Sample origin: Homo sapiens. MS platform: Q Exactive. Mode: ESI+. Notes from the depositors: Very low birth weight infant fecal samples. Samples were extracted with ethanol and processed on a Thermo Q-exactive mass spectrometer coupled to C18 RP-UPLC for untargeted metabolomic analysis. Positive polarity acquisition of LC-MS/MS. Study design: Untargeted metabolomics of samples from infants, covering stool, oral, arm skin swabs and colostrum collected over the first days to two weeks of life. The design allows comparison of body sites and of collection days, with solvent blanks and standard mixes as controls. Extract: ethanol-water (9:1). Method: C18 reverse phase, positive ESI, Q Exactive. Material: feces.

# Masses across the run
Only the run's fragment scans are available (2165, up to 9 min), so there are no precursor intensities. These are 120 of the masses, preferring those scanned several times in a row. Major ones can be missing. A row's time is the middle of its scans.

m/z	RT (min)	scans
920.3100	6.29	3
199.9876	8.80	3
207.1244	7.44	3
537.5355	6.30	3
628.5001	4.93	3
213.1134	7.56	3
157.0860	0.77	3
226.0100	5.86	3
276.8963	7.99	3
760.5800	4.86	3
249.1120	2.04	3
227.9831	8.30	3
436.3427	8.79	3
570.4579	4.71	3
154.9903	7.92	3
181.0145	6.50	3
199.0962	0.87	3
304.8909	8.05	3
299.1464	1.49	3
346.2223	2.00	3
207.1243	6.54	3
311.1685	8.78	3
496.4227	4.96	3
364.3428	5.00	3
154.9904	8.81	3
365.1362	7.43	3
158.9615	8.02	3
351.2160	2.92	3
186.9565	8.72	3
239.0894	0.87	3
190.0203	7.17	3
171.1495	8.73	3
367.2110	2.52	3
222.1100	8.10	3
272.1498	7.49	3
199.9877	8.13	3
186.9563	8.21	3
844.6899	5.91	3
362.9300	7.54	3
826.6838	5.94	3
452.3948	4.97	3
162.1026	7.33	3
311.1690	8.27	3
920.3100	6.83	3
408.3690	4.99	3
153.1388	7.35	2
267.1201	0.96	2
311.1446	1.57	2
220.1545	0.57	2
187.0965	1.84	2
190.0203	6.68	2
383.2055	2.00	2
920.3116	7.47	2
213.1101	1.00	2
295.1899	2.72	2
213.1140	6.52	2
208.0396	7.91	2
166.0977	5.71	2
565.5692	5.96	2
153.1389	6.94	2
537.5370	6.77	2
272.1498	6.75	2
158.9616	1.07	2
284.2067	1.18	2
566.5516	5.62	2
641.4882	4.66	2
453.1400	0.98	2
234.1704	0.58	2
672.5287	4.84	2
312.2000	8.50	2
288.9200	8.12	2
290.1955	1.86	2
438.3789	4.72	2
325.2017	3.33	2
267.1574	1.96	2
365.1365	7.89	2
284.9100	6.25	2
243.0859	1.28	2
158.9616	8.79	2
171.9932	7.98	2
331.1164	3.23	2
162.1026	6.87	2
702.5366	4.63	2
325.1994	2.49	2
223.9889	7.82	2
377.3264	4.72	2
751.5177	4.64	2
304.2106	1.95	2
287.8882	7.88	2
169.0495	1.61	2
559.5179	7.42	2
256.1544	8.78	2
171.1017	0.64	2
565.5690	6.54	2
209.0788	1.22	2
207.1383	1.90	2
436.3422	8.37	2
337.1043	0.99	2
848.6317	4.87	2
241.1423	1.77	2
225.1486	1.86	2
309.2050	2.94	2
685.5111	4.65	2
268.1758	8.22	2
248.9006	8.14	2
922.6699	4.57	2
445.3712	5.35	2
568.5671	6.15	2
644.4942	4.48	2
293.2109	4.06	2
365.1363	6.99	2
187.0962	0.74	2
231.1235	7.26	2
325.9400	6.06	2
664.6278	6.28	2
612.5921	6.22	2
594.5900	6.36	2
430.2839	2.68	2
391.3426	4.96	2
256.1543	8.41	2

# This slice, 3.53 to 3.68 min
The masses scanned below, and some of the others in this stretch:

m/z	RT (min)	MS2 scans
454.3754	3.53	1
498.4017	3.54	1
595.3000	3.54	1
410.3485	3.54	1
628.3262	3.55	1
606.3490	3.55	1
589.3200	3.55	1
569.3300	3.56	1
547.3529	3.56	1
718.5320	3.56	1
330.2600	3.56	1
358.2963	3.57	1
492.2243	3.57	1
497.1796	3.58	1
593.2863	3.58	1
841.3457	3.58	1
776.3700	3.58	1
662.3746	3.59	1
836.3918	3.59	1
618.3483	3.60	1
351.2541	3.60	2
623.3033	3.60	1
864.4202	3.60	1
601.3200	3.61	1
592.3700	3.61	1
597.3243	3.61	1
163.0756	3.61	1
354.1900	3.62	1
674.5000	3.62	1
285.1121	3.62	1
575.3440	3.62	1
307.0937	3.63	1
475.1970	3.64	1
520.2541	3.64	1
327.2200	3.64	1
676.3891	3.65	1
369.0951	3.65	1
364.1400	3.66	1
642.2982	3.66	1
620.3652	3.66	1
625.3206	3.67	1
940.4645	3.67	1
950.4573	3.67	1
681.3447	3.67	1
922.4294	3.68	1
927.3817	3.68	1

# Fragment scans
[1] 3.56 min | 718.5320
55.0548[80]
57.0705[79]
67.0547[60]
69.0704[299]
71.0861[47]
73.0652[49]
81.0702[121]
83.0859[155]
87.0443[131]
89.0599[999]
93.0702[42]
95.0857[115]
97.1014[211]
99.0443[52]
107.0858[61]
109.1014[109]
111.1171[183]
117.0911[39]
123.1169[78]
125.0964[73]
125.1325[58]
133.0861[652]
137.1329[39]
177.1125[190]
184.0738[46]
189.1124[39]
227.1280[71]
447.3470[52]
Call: [M+NH4]+ of C35H72O13; a weak lead is CCCCCCCCCCCOCCOCCOCCOCCOCCOCCOCCOCCOCCOCCOCCOCCO or something close to it.
Structure candidates for C35H72O13 [M+NH4]+, most likely first:
- 0.24 CCCCCCCCCCCOCCOCCOCCOCCOCCOCCOCCOCCOCCOCCOCCOCCO
- 0.76 not listed
Fragment ions:
- m/z 55.0548 C4H7+
- m/z 57.0705 C4H9+
- m/z 67.0547 C5H7+
- m/z 69.0704 C5H9+
- m/z 71.0861 C5H11+
- m/z 73.0652 C4H9O+
- m/z 81.0702 C6H9+
- m/z 83.0859 C6H11+
- m/z 87.0443 C4H7O2+
- m/z 89.0599 C4H9O2+
- m/z 93.0702 C7H9+
- m/z 95.0857 C7H11+
- m/z 97.1014 C7H13+
- m/z 99.0443 C5H7O2+
- m/z 107.0858 C8H11+
- m/z 109.1014 C8H13+
- m/z 111.1171 C8H15+
- m/z 123.1169 C9H15+
- m/z 125.0964 C8H13O+
- m/z 125.1325 C9H17+
- m/z 133.0861 C6H13O3+
- m/z 177.1125 C8H17O4+
- m/z 227.1280 C12H19O4+

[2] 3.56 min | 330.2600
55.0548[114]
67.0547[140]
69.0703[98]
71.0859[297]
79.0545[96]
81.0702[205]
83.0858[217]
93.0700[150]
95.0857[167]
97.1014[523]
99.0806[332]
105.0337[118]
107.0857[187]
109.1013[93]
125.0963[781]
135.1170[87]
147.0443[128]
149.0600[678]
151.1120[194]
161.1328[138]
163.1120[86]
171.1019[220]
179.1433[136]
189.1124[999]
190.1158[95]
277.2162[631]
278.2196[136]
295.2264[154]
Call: Low-mass fragments fit 109.1013 C8H13+, 107.0857 C8H11+, 97.1014 C7H13+, 95.0857 C7H11+, 93.0700 C7H9+, 83.0858 C6H11+, 81.0702 C6H9+, 79.0545 C6H7+, 71.0859 C5H11+, 69.0703 C5H9+, 67.0547 C5H7+, 55.0548 C4H7+.

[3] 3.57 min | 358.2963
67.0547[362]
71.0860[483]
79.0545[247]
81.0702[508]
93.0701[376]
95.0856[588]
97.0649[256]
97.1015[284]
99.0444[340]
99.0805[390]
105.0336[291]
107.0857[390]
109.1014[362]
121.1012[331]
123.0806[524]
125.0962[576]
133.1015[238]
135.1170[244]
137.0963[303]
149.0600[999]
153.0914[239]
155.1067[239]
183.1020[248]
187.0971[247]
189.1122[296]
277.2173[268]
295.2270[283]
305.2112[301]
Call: Tentative composition C20H40NO4+.
Fragment ions:
- m/z 67.0547 C5H7+
- m/z 71.0860 C5H11+
- m/z 79.0545 C6H7+
- m/z 81.0702 C6H9+
- m/z 93.0701 C7H9+
- m/z 95.0856 C7H11+
- m/z 97.0649 C6H9O+
- m/z 97.1015 C7H13+
- m/z 99.0444 C5H7O2+
- m/z 99.0805 C6H11O+
- m/z 105.0336 C7H5O+
- m/z 107.0857 C8H11+
- m/z 109.1014 C8H13+
- m/z 121.1012 C9H13+
- m/z 123.0806 C8H11O+
- m/z 125.0962 C8H13O+
- m/z 133.1015 C10H13+
- m/z 135.1170 C10H15+
- m/z 137.0963 C9H13O+
- m/z 149.0600 C9H9O2+
- m/z 153.0914 C9H13O2+
- m/z 155.1067 C9H15O2+
- m/z 183.1020 C10H15O3+
- m/z 187.0971 C9H15O4+
- m/z 189.1122 C9H17O4+
- m/z 277.2173 C18H29O2+
- m/z 295.2270 C18H31O3+

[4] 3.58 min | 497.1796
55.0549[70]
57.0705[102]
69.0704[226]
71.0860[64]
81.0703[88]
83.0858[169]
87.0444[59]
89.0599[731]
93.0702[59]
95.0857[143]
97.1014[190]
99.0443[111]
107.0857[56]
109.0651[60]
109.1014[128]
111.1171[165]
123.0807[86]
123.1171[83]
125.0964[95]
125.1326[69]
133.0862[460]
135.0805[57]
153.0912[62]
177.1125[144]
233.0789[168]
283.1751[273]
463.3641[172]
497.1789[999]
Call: C25H30NaO9+; most likely C25H30O9 as [M+Na]+. No structure assigned. This scan alone may not settle the call.
Fragment ions:
- m/z 55.0549 C4H7+
- m/z 57.0705 C4H9+
- m/z 69.0704 C5H9+
- m/z 71.0860 C5H11+
- m/z 81.0703 C6H9+
- m/z 83.0858 C6H11+
- m/z 87.0444 C4H7O2+
- m/z 89.0599 C4H9O2+
- m/z 93.0702 C7H9+
- m/z 95.0857 C7H11+
- m/z 97.1014 C7H13+
- m/z 99.0443 C5H7O2+
- m/z 107.0857 C8H11+
- m/z 109.0651 C7H9O+
- m/z 109.1014 C8H13+
- m/z 111.1171 C8H15+
- m/z 123.0807 C8H11O+
- m/z 123.1171 C9H15+
- m/z 125.0964 C8H13O+
- m/z 125.1326 C9H17+
- m/z 133.0862 C6H13O3+
- m/z 135.0805 C9H11O+
- m/z 153.0912 C9H13O2+
- m/z 177.1125 C8H17O4+
- m/z 233.0789 C11H14NaO4+
- m/z 497.1789 C25H30NaO9+ (precursor)

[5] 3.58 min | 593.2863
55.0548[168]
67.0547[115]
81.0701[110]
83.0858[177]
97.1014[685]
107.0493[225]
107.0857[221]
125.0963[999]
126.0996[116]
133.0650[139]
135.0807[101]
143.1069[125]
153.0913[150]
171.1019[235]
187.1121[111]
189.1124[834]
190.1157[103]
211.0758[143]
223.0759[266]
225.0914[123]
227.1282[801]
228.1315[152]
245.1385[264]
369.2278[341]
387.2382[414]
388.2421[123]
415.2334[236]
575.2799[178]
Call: Tentative composition C38H41O6+. This ion alone may not settle the call.
Fragment ions:
- m/z 55.0548 C4H7+
- m/z 67.0547 C5H7+
- m/z 81.0701 C6H9+
- m/z 83.0858 C6H11+
- m/z 97.1014 C7H13+
- m/z 107.0493 C7H7O+
- m/z 107.0857 C8H11+
- m/z 125.0963 C8H13O+
- m/z 133.0650 C9H9O+
- m/z 135.0807 C9H11O+
- m/z 143.1069 C8H15O2+
- m/z 153.0913 C9H13O2+
- m/z 171.1019 C9H15O3+
- m/z 187.1121 C13H15O+
- m/z 189.1124 C9H17O4+
- m/z 211.0758 C14H11O2+
- m/z 223.0759 C15H11O2+
- m/z 225.0914 C15H13O2+
- m/z 227.1282 C12H19O4+
- m/z 245.1385 C12H21O5+
- m/z 575.2799 C38H39O5+ loss of H2O

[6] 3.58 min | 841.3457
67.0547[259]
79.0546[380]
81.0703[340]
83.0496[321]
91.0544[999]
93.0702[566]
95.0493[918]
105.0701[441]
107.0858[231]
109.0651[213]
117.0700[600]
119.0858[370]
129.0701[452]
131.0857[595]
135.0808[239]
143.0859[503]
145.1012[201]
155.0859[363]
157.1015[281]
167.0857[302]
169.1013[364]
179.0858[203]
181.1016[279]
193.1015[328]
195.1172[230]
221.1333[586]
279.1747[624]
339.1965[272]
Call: Low-mass fragments fit 169.1013 C13H13+, 157.1015 C12H13+, 155.0859 C12H11+, 145.1012 C11H13+, 143.0859 C11H11+, 131.0857 C10H11+, 129.0701 C10H9+, 119.0858 C9H11+, 117.0700 C9H9+, 107.0858 C8H11+, 105.0701 C8H9+, 93.0702 C7H9+, 91.0544 C7H7+, 81.0703 C6H9+, 79.0546 C6H7+, 67.0547 C5H7+. Possible markers: 91.0544 (benzyl or tropylium).

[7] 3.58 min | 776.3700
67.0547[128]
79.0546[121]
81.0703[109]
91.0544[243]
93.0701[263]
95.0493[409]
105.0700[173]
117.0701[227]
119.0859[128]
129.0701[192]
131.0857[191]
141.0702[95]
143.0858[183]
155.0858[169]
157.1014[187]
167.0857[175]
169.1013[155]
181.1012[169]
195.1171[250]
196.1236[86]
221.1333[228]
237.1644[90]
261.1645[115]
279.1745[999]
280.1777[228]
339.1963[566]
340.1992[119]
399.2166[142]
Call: C36H58NO17+; most likely C36H54O17 as [M+NH4]+. No structure assigned.
Fragment ions:
- m/z 67.0547 C5H7+
- m/z 79.0546 C6H7+
- m/z 81.0703 C6H9+
- m/z 91.0544 C7H7+
- m/z 93.0701 C7H9+
- m/z 95.0493 C6H7O+
- m/z 105.0700 C8H9+
- m/z 117.0701 C9H9+
- m/z 119.0859 C9H11+
- m/z 129.0701 C10H9+
- m/z 131.0857 C10H11+
- m/z 141.0702 C11H9+
- m/z 143.0858 C11H11+
- m/z 155.0858 C12H11+
- m/z 157.1014 C12H13+
- m/z 167.0857 C13H11+
- m/z 169.1013 C13H13+
- m/z 181.1012 C14H13+
- m/z 195.1171 C15H15+
- m/z 221.1333 C17H17+
- m/z 237.1644 C18H21+
- m/z 261.1645 C20H21+
- m/z 279.1745 C20H23O+
- m/z 339.1963 C22H27O3+
- m/z 399.2166 C24H31O5+

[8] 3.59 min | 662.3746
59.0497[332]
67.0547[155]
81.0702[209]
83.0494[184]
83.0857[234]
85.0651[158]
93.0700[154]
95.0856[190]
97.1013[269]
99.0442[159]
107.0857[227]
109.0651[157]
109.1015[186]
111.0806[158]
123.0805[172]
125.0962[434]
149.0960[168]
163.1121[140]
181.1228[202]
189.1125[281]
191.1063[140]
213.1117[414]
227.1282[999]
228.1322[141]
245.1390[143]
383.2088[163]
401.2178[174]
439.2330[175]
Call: Tentative composition C32H56NO13+.
Fragment ions:
- m/z 59.0497 C3H7O+
- m/z 67.0547 C5H7+
- m/z 81.0702 C6H9+
- m/z 83.0494 C5H7O+
- m/z 83.0857 C6H11+
- m/z 85.0651 C5H9O+
- m/z 93.0700 C7H9+
- m/z 95.0856 C7H11+
- m/z 97.1013 C7H13+
- m/z 99.0442 C5H7O2+
- m/z 107.0857 C8H11+
- m/z 109.0651 C7H9O+
- m/z 109.1015 C8H13+
- m/z 111.0806 C7H11O+
- m/z 123.0805 C8H11O+
- m/z 125.0962 C8H13O+
- m/z 149.0960 C10H13O+
- m/z 163.1121 C11H15O+
- m/z 181.1228 C11H17O2+
- m/z 189.1125 C9H17O4+
- m/z 191.1063 C12H15O2+
- m/z 213.1117 C11H17O4+
- m/z 227.1282 C12H19O4+
- m/z 245.1390 C12H21O5+
- m/z 383.2088 C20H31O7+
- m/z 401.2178 C20H33O8+
- m/z 439.2330 C23H35O8+

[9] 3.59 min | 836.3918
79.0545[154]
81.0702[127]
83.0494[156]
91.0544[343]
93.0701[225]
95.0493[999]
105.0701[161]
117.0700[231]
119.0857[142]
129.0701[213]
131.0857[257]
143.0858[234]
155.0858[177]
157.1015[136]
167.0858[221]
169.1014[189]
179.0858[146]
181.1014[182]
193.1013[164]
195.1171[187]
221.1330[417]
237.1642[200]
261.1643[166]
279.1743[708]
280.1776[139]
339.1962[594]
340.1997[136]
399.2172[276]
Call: Low-mass fragments fit 169.1014 C13H13+, 157.1015 C12H13+, 155.0858 C12H11+, 143.0858 C11H11+, 131.0857 C10H11+, 129.0701 C10H9+, 119.0857 C9H11+, 117.0700 C9H9+, 105.0701 C8H9+, 93.0701 C7H9+, 91.0544 C7H7+, 81.0702 C6H9+, 79.0545 C6H7+. Possible markers: 91.0544 (benzyl or tropylium).

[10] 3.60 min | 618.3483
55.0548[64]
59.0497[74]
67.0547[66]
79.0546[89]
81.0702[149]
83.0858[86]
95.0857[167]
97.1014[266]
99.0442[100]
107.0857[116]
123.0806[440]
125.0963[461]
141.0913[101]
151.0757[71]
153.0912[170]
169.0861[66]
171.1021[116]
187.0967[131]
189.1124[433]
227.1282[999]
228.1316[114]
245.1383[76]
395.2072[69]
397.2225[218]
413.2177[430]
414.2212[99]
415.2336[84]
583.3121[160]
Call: Tentative formulas, best first: C30H52NO12+ 0.30. Mass differences fit H2O + NH3 to 583.3121. Low-mass fragments fit 107.0857 C8H11+, 97.1014 C7H13+, 95.0857 C7H11+, 83.0858 C6H11+, 81.0702 C6H9+, 79.0546 C6H7+, 67.0547 C5H7+, 59.0497 C3H7O+, 55.0548 C4H7+.

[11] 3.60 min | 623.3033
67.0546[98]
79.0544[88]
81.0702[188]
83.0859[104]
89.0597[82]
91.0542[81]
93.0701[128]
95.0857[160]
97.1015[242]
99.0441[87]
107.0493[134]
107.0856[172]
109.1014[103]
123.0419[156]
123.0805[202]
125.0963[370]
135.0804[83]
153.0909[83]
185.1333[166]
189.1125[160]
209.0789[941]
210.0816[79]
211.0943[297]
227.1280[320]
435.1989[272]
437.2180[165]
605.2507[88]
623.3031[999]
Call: Tentative composition C30H48NaO12+.
Fragment ions:
- m/z 67.0546 C5H7+
- m/z 79.0544 C6H7+
- m/z 81.0702 C6H9+
- m/z 83.0859 C6H11+
- m/z 89.0597 C4H9O2+
- m/z 91.0542 C7H7+
- m/z 93.0701 C7H9+
- m/z 95.0857 C7H11+
- m/z 97.1015 C7H13+
- m/z 99.0441 C5H7O2+
- m/z 107.0493 C7H7O+
- m/z 107.0856 C8H11+
- m/z 109.1014 C8H13+
- m/z 123.0419 C5H8NaO2+
- m/z 123.0805 C8H11O+
- m/z 125.0963 C8H13O+
- m/z 135.0804 C9H11O+
- m/z 153.0909 C9H13O2+
- m/z 185.1333 C14H17+
- m/z 189.1125 C9H17O4+
- m/z 209.0789 C9H14NaO4+
- m/z 211.0943 C9H16NaO4+
- m/z 227.1280 C12H19O4+
- m/z 623.3031 C30H48NaO12+ (precursor)

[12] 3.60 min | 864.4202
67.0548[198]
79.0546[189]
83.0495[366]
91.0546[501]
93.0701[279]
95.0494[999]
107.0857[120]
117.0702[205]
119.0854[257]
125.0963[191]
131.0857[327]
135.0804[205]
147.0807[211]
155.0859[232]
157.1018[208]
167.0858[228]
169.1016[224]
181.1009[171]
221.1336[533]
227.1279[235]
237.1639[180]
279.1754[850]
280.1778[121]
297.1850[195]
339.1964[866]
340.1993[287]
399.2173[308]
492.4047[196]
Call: Low-mass fragments fit 169.1016 C13H13+, 157.1018 C12H13+, 155.0859 C12H11+, 131.0857 C10H11+, 119.0854 C9H11+, 117.0702 C9H9+, 107.0857 C8H11+, 93.0701 C7H9+, 91.0546 C7H7+, 79.0546 C6H7+, 67.0548 C5H7+. Possible markers: 91.0546 (benzyl or tropylium).

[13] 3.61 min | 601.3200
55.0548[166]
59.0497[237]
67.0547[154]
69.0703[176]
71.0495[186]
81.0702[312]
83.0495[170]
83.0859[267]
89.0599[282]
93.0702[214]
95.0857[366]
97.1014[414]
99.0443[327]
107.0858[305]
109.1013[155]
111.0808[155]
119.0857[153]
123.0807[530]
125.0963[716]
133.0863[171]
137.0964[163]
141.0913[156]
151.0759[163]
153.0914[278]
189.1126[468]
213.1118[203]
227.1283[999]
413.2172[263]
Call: C30H49O12+; most likely C30H48O12 as [M+H]+. No structure assigned. This scan alone may not settle the call.
Fragment ions:
- m/z 55.0548 C4H7+
- m/z 59.0497 C3H7O+
- m/z 67.0547 C5H7+
- m/z 69.0703 C5H9+
- m/z 71.0495 C4H7O+
- m/z 81.0702 C6H9+
- m/z 83.0495 C5H7O+
- m/z 83.0859 C6H11+
- m/z 89.0599 C4H9O2+
- m/z 93.0702 C7H9+
- m/z 95.0857 C7H11+
- m/z 97.1014 C7H13+
- m/z 99.0443 C5H7O2+
- m/z 107.0858 C8H11+
- m/z 109.1013 C8H13+
- m/z 111.0808 C7H11O+
- m/z 119.0857 C9H11+
- m/z 123.0807 C8H11O+
- m/z 125.0963 C8H13O+
- m/z 133.0863 C6H13O3+
- m/z 137.0964 C9H13O+
- m/z 141.0913 C8H13O2+
- m/z 151.0759 C9H11O2+
- m/z 153.0914 C9H13O2+
- m/z 189.1126 C9H17O4+
- m/z 213.1118 C11H17O4+
- m/z 227.1283 C12H19O4+
- m/z 413.2172 C21H33O8+

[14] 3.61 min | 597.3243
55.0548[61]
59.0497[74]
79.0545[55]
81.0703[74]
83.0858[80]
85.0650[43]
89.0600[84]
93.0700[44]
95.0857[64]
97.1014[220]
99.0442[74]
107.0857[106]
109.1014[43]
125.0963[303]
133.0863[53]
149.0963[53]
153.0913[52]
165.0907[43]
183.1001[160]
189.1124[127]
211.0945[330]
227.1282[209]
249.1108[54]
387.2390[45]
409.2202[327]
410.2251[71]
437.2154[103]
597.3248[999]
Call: Tentative composition C29H50NaO11+.
Fragment ions:
- m/z 55.0548 C4H7+
- m/z 59.0497 C3H7O+
- m/z 79.0545 C6H7+
- m/z 81.0703 C6H9+
- m/z 83.0858 C6H11+
- m/z 85.0650 C5H9O+
- m/z 89.0600 C4H9O2+
- m/z 93.0700 C7H9+
- m/z 95.0857 C7H11+
- m/z 97.1014 C7H13+
- m/z 99.0442 C5H7O2+
- m/z 107.0857 C8H11+
- m/z 109.1014 C8H13+
- m/z 125.0963 C8H13O+
- m/z 133.0863 C6H13O3+
- m/z 149.0963 C10H13O+
- m/z 153.0913 C9H13O2+
- m/z 165.0907 C10H13O2+
- m/z 183.1001 C8H16NaO3+
- m/z 189.1124 C9H17O4+
- m/z 211.0945 C9H16NaO4+
- m/z 227.1282 C12H19O4+
- m/z 387.2390 C20H35O7+
- m/z 437.2154 C21H34NaO8+
- m/z 597.3248 C29H50NaO11+ (precursor)

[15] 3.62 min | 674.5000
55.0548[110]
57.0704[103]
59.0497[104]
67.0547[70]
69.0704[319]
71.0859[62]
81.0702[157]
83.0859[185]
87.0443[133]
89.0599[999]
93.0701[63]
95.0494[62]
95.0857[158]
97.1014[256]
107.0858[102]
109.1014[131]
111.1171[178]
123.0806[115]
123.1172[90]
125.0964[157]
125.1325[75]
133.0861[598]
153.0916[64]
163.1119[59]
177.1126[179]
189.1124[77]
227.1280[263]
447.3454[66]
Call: [M+NH4]+ of C33H68O12; a weak lead is CCCCCCCCCCCOCCOCCOCCOCCOCCOCCOCCOCCOCCOCCOCCO or something close to it.
Structure candidates for C33H68O12 [M+NH4]+, most likely first:
- 0.11 CCCCCCCCCCCOCCOCCOCCOCCOCCOCCOCCOCCOCCOCCOCCO
- 0.89 not listed
Fragment ions:
- m/z 55.0548 C4H7+
- m/z 57.0704 C4H9+
- m/z 59.0497 C3H7O+
- m/z 67.0547 C5H7+
- m/z 69.0704 C5H9+
- m/z 71.0859 C5H11+
- m/z 81.0702 C6H9+
- m/z 83.0859 C6H11+
- m/z 87.0443 C4H7O2+
- m/z 89.0599 C4H9O2+
- m/z 93.0701 C7H9+
- m/z 95.0494 C6H7O+
- m/z 95.0857 C7H11+
- m/z 97.1014 C7H13+
- m/z 107.0858 C8H11+
- m/z 109.1014 C8H13+
- m/z 111.1171 C8H15+
- m/z 123.0806 C8H11O+
- m/z 123.1172 C9H15+
- m/z 125.0964 C8H13O+
- m/z 125.1325 C9H17+
- m/z 133.0861 C6H13O3+
- m/z 153.0916 C9H13O2+
- m/z 163.1119 C11H15O+
- m/z 177.1126 C8H17O4+
- m/z 189.1124 C9H17O4+
- m/z 227.1280 C12H19O4+

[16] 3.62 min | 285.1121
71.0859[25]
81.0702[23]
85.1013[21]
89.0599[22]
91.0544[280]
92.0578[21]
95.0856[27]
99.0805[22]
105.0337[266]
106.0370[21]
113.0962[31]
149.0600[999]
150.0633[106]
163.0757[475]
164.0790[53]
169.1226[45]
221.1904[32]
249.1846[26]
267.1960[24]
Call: Tentatively 2-(2-phenylacetyl)oxyethyl benzoate, O=C(Cc1ccccc1)OCCOC(=O)c1ccccc1 (C17H16O4, [M+H]+).
Structure candidates for C17H16O4 [M+H]+, most likely first:
- 0.52 2-(2-phenylacetyl)oxyethyl benzoate, O=C(Cc1ccccc1)OCCOC(=O)c1ccccc1
- 0.48 not listed
Fragment ions:
- m/z 91.0544 C7H7+
- m/z 105.0337 C7H5O+
- m/z 149.0600 C9H9O2+
- m/z 163.0757 C10H11O2+

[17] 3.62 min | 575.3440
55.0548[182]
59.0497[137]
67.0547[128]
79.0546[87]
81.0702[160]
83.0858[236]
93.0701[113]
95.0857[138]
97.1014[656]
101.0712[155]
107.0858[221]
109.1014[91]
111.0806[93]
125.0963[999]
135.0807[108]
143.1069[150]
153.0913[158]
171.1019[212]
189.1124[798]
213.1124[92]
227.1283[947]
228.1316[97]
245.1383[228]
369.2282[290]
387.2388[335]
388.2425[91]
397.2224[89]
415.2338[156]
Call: Tentative composition C29H51O11+.
Fragment ions:
- m/z 55.0548 C4H7+
- m/z 59.0497 C3H7O+
- m/z 67.0547 C5H7+
- m/z 79.0546 C6H7+
- m/z 81.0702 C6H9+
- m/z 83.0858 C6H11+
- m/z 93.0701 C7H9+
- m/z 95.0857 C7H11+
- m/z 97.1014 C7H13+
- m/z 107.0858 C8H11+
- m/z 109.1014 C8H13+
- m/z 111.0806 C7H11O+
- m/z 125.0963 C8H13O+
- m/z 135.0807 C9H11O+
- m/z 143.1069 C8H15O2+
- m/z 153.0913 C9H13O2+
- m/z 171.1019 C9H15O3+
- m/z 189.1124 C9H17O4+
- m/z 213.1124 C11H17O4+
- m/z 227.1283 C12H19O4+
- m/z 245.1383 C12H21O5+
- m/z 369.2282 C20H33O6+
- m/z 387.2388 C20H35O7+
- m/z 397.2224 C21H33O7+
- m/z 415.2338 C21H35O8+

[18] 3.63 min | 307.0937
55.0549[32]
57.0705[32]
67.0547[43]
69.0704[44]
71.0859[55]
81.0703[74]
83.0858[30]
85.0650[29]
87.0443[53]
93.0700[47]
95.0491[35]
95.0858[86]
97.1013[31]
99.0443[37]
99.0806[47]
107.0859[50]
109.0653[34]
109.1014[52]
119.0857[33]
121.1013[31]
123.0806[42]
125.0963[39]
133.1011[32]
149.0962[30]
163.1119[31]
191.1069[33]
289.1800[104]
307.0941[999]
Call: Comes out with scan 16, and together they fit one molecule, C17H16O4, as [M+H]+ there and [M+Na]+ here. So this ion is probably C17H16NaO4+.
Fragment ions:
- m/z 55.0549 C4H7+
- m/z 57.0705 C4H9+
- m/z 67.0547 C5H7+
- m/z 69.0704 C5H9+
- m/z 71.0859 C5H11+
- m/z 81.0703 C6H9+
- m/z 83.0858 C6H11+
- m/z 85.0650 C5H9O+
- m/z 87.0443 C4H7O2+
- m/z 93.0700 C7H9+
- m/z 95.0491 C6H7O+
- m/z 95.0858 C7H11+
- m/z 99.0443 C5H7O2+
- m/z 99.0806 C6H11O+
- m/z 107.0859 C8H11+
- m/z 109.0653 C7H9O+
- m/z 119.0857 C9H11+
- m/z 121.1013 C9H13+
- m/z 123.0806 C8H11O+
- m/z 133.1011 C10H13+
- m/z 149.0962 C10H13O+
- m/z 307.0941 C17H16NaO4+ (precursor)

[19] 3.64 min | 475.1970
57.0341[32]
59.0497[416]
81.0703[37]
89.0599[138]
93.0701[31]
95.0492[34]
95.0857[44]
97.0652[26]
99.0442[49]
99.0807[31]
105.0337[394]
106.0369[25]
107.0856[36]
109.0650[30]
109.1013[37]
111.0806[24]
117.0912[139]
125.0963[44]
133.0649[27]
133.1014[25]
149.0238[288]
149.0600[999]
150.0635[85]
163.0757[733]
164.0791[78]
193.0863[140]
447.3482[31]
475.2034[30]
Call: Comes out with scan 4, and the two masses fit one molecule, C25H30O9, as [M+Na]+ there and [M+H]+ here. [M+H]+ of C25H30O9; a weak lead is O=C(OCCOCCOCCOCCOCCOC(=O)c1ccccc1)C(=O)c1ccccc1 or something close to it.
Structure candidates for C25H30O9 [M+H]+, most likely first:
- 0.16 O=C(OCCOCCOCCOCCOCCOC(=O)c1ccccc1)C(=O)c1ccccc1
- 0.84 not listed
Fragment ions:
- m/z 59.0497 C3H7O+
- m/z 89.0599 C4H9O2+
- m/z 95.0857 C7H11+
- m/z 99.0442 C5H7O2+
- m/z 105.0337 C7H5O+
- m/z 117.0912 C6H13O2+
- m/z 125.0963 C8H13O+
- m/z 149.0238 C8H5O3+
- m/z 149.0600 C9H9O2+
- m/z 163.0757 C10H11O2+
- m/z 193.0863 C11H13O3+

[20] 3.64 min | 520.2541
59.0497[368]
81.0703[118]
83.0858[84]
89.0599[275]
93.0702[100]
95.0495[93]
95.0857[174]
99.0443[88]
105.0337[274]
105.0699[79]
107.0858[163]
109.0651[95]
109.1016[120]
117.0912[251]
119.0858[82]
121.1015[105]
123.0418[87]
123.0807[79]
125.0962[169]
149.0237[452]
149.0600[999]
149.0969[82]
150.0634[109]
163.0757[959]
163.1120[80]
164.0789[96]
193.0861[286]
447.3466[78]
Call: Tentative composition C27H38NO9+.
Fragment ions:
- m/z 59.0497 C3H7O+
- m/z 81.0703 C6H9+
- m/z 83.0858 C6H11+
- m/z 89.0599 C4H9O2+
- m/z 93.0702 C7H9+
- m/z 95.0495 C6H7O+
- m/z 95.0857 C7H11+
- m/z 99.0443 C5H7O2+
- m/z 105.0337 C7H5O+
- m/z 105.0699 C8H9+
- m/z 107.0858 C8H11+
- m/z 109.0651 C7H9O+
- m/z 109.1016 C8H13+
- m/z 117.0912 C6H13O2+
- m/z 119.0858 C9H11+
- m/z 121.1015 C9H13+
- m/z 123.0807 C8H11O+
- m/z 125.0962 C8H13O+
- m/z 149.0237 C8H5O3+
- m/z 149.0600 C9H9O2+
- m/z 149.0969 C10H13O+
- m/z 163.0757 C10H11O2+
- m/z 163.1120 C11H15O+
- m/z 193.0861 C11H13O3+

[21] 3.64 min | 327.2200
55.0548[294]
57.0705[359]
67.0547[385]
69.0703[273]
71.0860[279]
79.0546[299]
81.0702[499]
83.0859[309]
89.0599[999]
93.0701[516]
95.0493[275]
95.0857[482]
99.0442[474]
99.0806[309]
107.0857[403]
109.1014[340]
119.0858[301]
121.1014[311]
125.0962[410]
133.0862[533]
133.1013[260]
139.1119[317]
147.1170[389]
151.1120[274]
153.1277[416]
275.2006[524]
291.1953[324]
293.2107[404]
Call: Low-mass fragments fit 147.1170 C11H15+, 133.1013 C10H13+, 121.1014 C9H13+, 119.0858 C9H11+, 109.1014 C8H13+, 107.0857 C8H11+, 95.0857 C7H11+, 93.0701 C7H9+, 89.0599 C4H9O2+, 83.0859 C6H11+, 81.0702 C6H9+, 79.0546 C6H7+, 71.0860 C5H11+, 69.0703 C5H9+, 67.0547 C5H7+, 57.0705 C4H9+, 55.0548 C4H7+. Possible markers: 89.0599 (polyethylene glycol unit).

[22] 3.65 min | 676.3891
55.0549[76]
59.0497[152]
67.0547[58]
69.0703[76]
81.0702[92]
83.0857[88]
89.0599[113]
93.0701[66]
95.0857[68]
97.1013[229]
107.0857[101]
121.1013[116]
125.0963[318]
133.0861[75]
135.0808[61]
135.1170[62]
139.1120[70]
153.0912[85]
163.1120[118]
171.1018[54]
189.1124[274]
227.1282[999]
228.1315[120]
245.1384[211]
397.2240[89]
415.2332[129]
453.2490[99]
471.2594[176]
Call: Tentative formulas, best first: C33H58NO13+ 0.20. Low-mass fragments fit 135.1170 C10H15+, 121.1013 C9H13+, 107.0857 C8H11+, 97.1013 C7H13+, 95.0857 C7H11+, 93.0701 C7H9+, 89.0599 C4H9O2+, 83.0857 C6H11+, 81.0702 C6H9+, 69.0703 C5H9+, 67.0547 C5H7+, 59.0497 C3H7O+, 55.0549 C4H7+.

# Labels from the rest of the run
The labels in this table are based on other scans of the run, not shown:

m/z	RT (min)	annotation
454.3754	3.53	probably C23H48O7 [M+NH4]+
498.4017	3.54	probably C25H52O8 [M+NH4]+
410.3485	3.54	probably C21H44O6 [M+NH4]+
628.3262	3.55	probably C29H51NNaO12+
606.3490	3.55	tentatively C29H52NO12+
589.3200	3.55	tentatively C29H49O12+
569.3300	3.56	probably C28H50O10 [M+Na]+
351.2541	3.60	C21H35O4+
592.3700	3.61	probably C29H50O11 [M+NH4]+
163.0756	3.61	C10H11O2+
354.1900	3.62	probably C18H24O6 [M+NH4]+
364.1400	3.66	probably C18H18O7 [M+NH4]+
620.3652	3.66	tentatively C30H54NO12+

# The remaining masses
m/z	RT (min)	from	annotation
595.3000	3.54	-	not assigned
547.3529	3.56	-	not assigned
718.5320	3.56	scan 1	tentatively CCCCCCCCCCCOCCOCCOCCOCCOCCOCCOCCOCCOCCOCCOCCOCCO or an isomer, C35H72O13 [M+NH4]+, usually a lab contaminant
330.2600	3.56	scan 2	not assigned
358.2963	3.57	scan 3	tentatively C20H40NO4+
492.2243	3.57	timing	probably [M+NH4]+ of the molecule that gives 475.1970 (C25H30O9), usually a lab contaminant
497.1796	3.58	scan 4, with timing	probably [M+Na]+ of the molecule that gives 475.1970 (C25H30O9), usually a lab contaminant
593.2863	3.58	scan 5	tentatively C38H41O6+
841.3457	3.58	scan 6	not assigned
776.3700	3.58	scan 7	probably C36H54O17 [M+NH4]+
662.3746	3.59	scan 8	tentatively C32H56NO13+
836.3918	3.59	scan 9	not assigned
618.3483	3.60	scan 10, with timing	probably [M+NH4]+ of the molecule that gives 601.3200 (C30H48O12)
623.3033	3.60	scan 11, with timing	probably [M+Na]+ of the molecule that gives 601.3200 (C30H48O12)
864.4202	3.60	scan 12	not assigned
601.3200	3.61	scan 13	probably C30H48O12 [M+H]+
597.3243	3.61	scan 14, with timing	probably [M+Na]+ of the molecule that gives 592.3700 (C29H50O11)
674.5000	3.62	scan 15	tentatively CCCCCCCCCCCOCCOCCOCCOCCOCCOCCOCCOCCOCCOCCOCCO or an isomer, C33H68O12 [M+NH4]+, usually a lab contaminant
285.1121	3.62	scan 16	tentatively 2-(2-phenylacetyl)oxyethyl benzoate, C17H16O4 [M+H]+
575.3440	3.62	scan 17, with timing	probably [M+H]+ of the molecule that gives 592.3700 (C29H50O11)
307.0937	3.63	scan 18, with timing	probably [M+Na]+ of the molecule that gives 285.1121 (tentatively 2-(2-phenylacetyl)oxyethyl benzoate)
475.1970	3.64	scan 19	tentatively O=C(OCCOCCOCCOCCOCCOC(=O)c1ccccc1)C(=O)c1ccccc1 or an isomer, C25H30O9 [M+H]+, usually a lab contaminant
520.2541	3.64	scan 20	tentatively C27H38NO9+
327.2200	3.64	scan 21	not assigned
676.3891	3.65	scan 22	not assigned
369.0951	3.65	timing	probably [M+Na]+ of the molecule that gives 364.1400 (C18H18O7)
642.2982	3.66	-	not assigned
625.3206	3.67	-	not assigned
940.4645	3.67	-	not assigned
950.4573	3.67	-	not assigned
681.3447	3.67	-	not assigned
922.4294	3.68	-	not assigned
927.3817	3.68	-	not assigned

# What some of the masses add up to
- At 3.61 min, 3 masses probably come from one molecule, C30H48O12: 601.3200 [M+H]+, 623.3033 [M+Na]+ and 618.3483 [M+NH4]+.
- At 3.61 min, 3 masses probably come from one molecule, C29H50O11: 592.3700 [M+NH4]+, 575.3440 [M+H]+ and 597.3243 [M+Na]+.
- At 3.62 min, 2 masses probably come from one molecule, tentatively 2-(2-phenylacetyl)oxyethyl benzoate (C17H16O4): 285.1121 [M+H]+ and 307.0937 [M+Na]+.
- At 3.64 min, 3 masses probably come from one molecule, tentatively O=C(OCCOCCOCCOCCOCCOC(=O)c1ccccc1)C(=O)c1ccccc1 or an isomer (C25H30O9), usually a lab contaminant: 475.1970 [M+H]+, 497.1796 [M+Na]+ and 492.2243 [M+NH4]+.
- At 3.66 min, 2 masses probably come from one molecule, C18H18O7: 364.1400 [M+NH4]+ and 369.0951 [M+Na]+.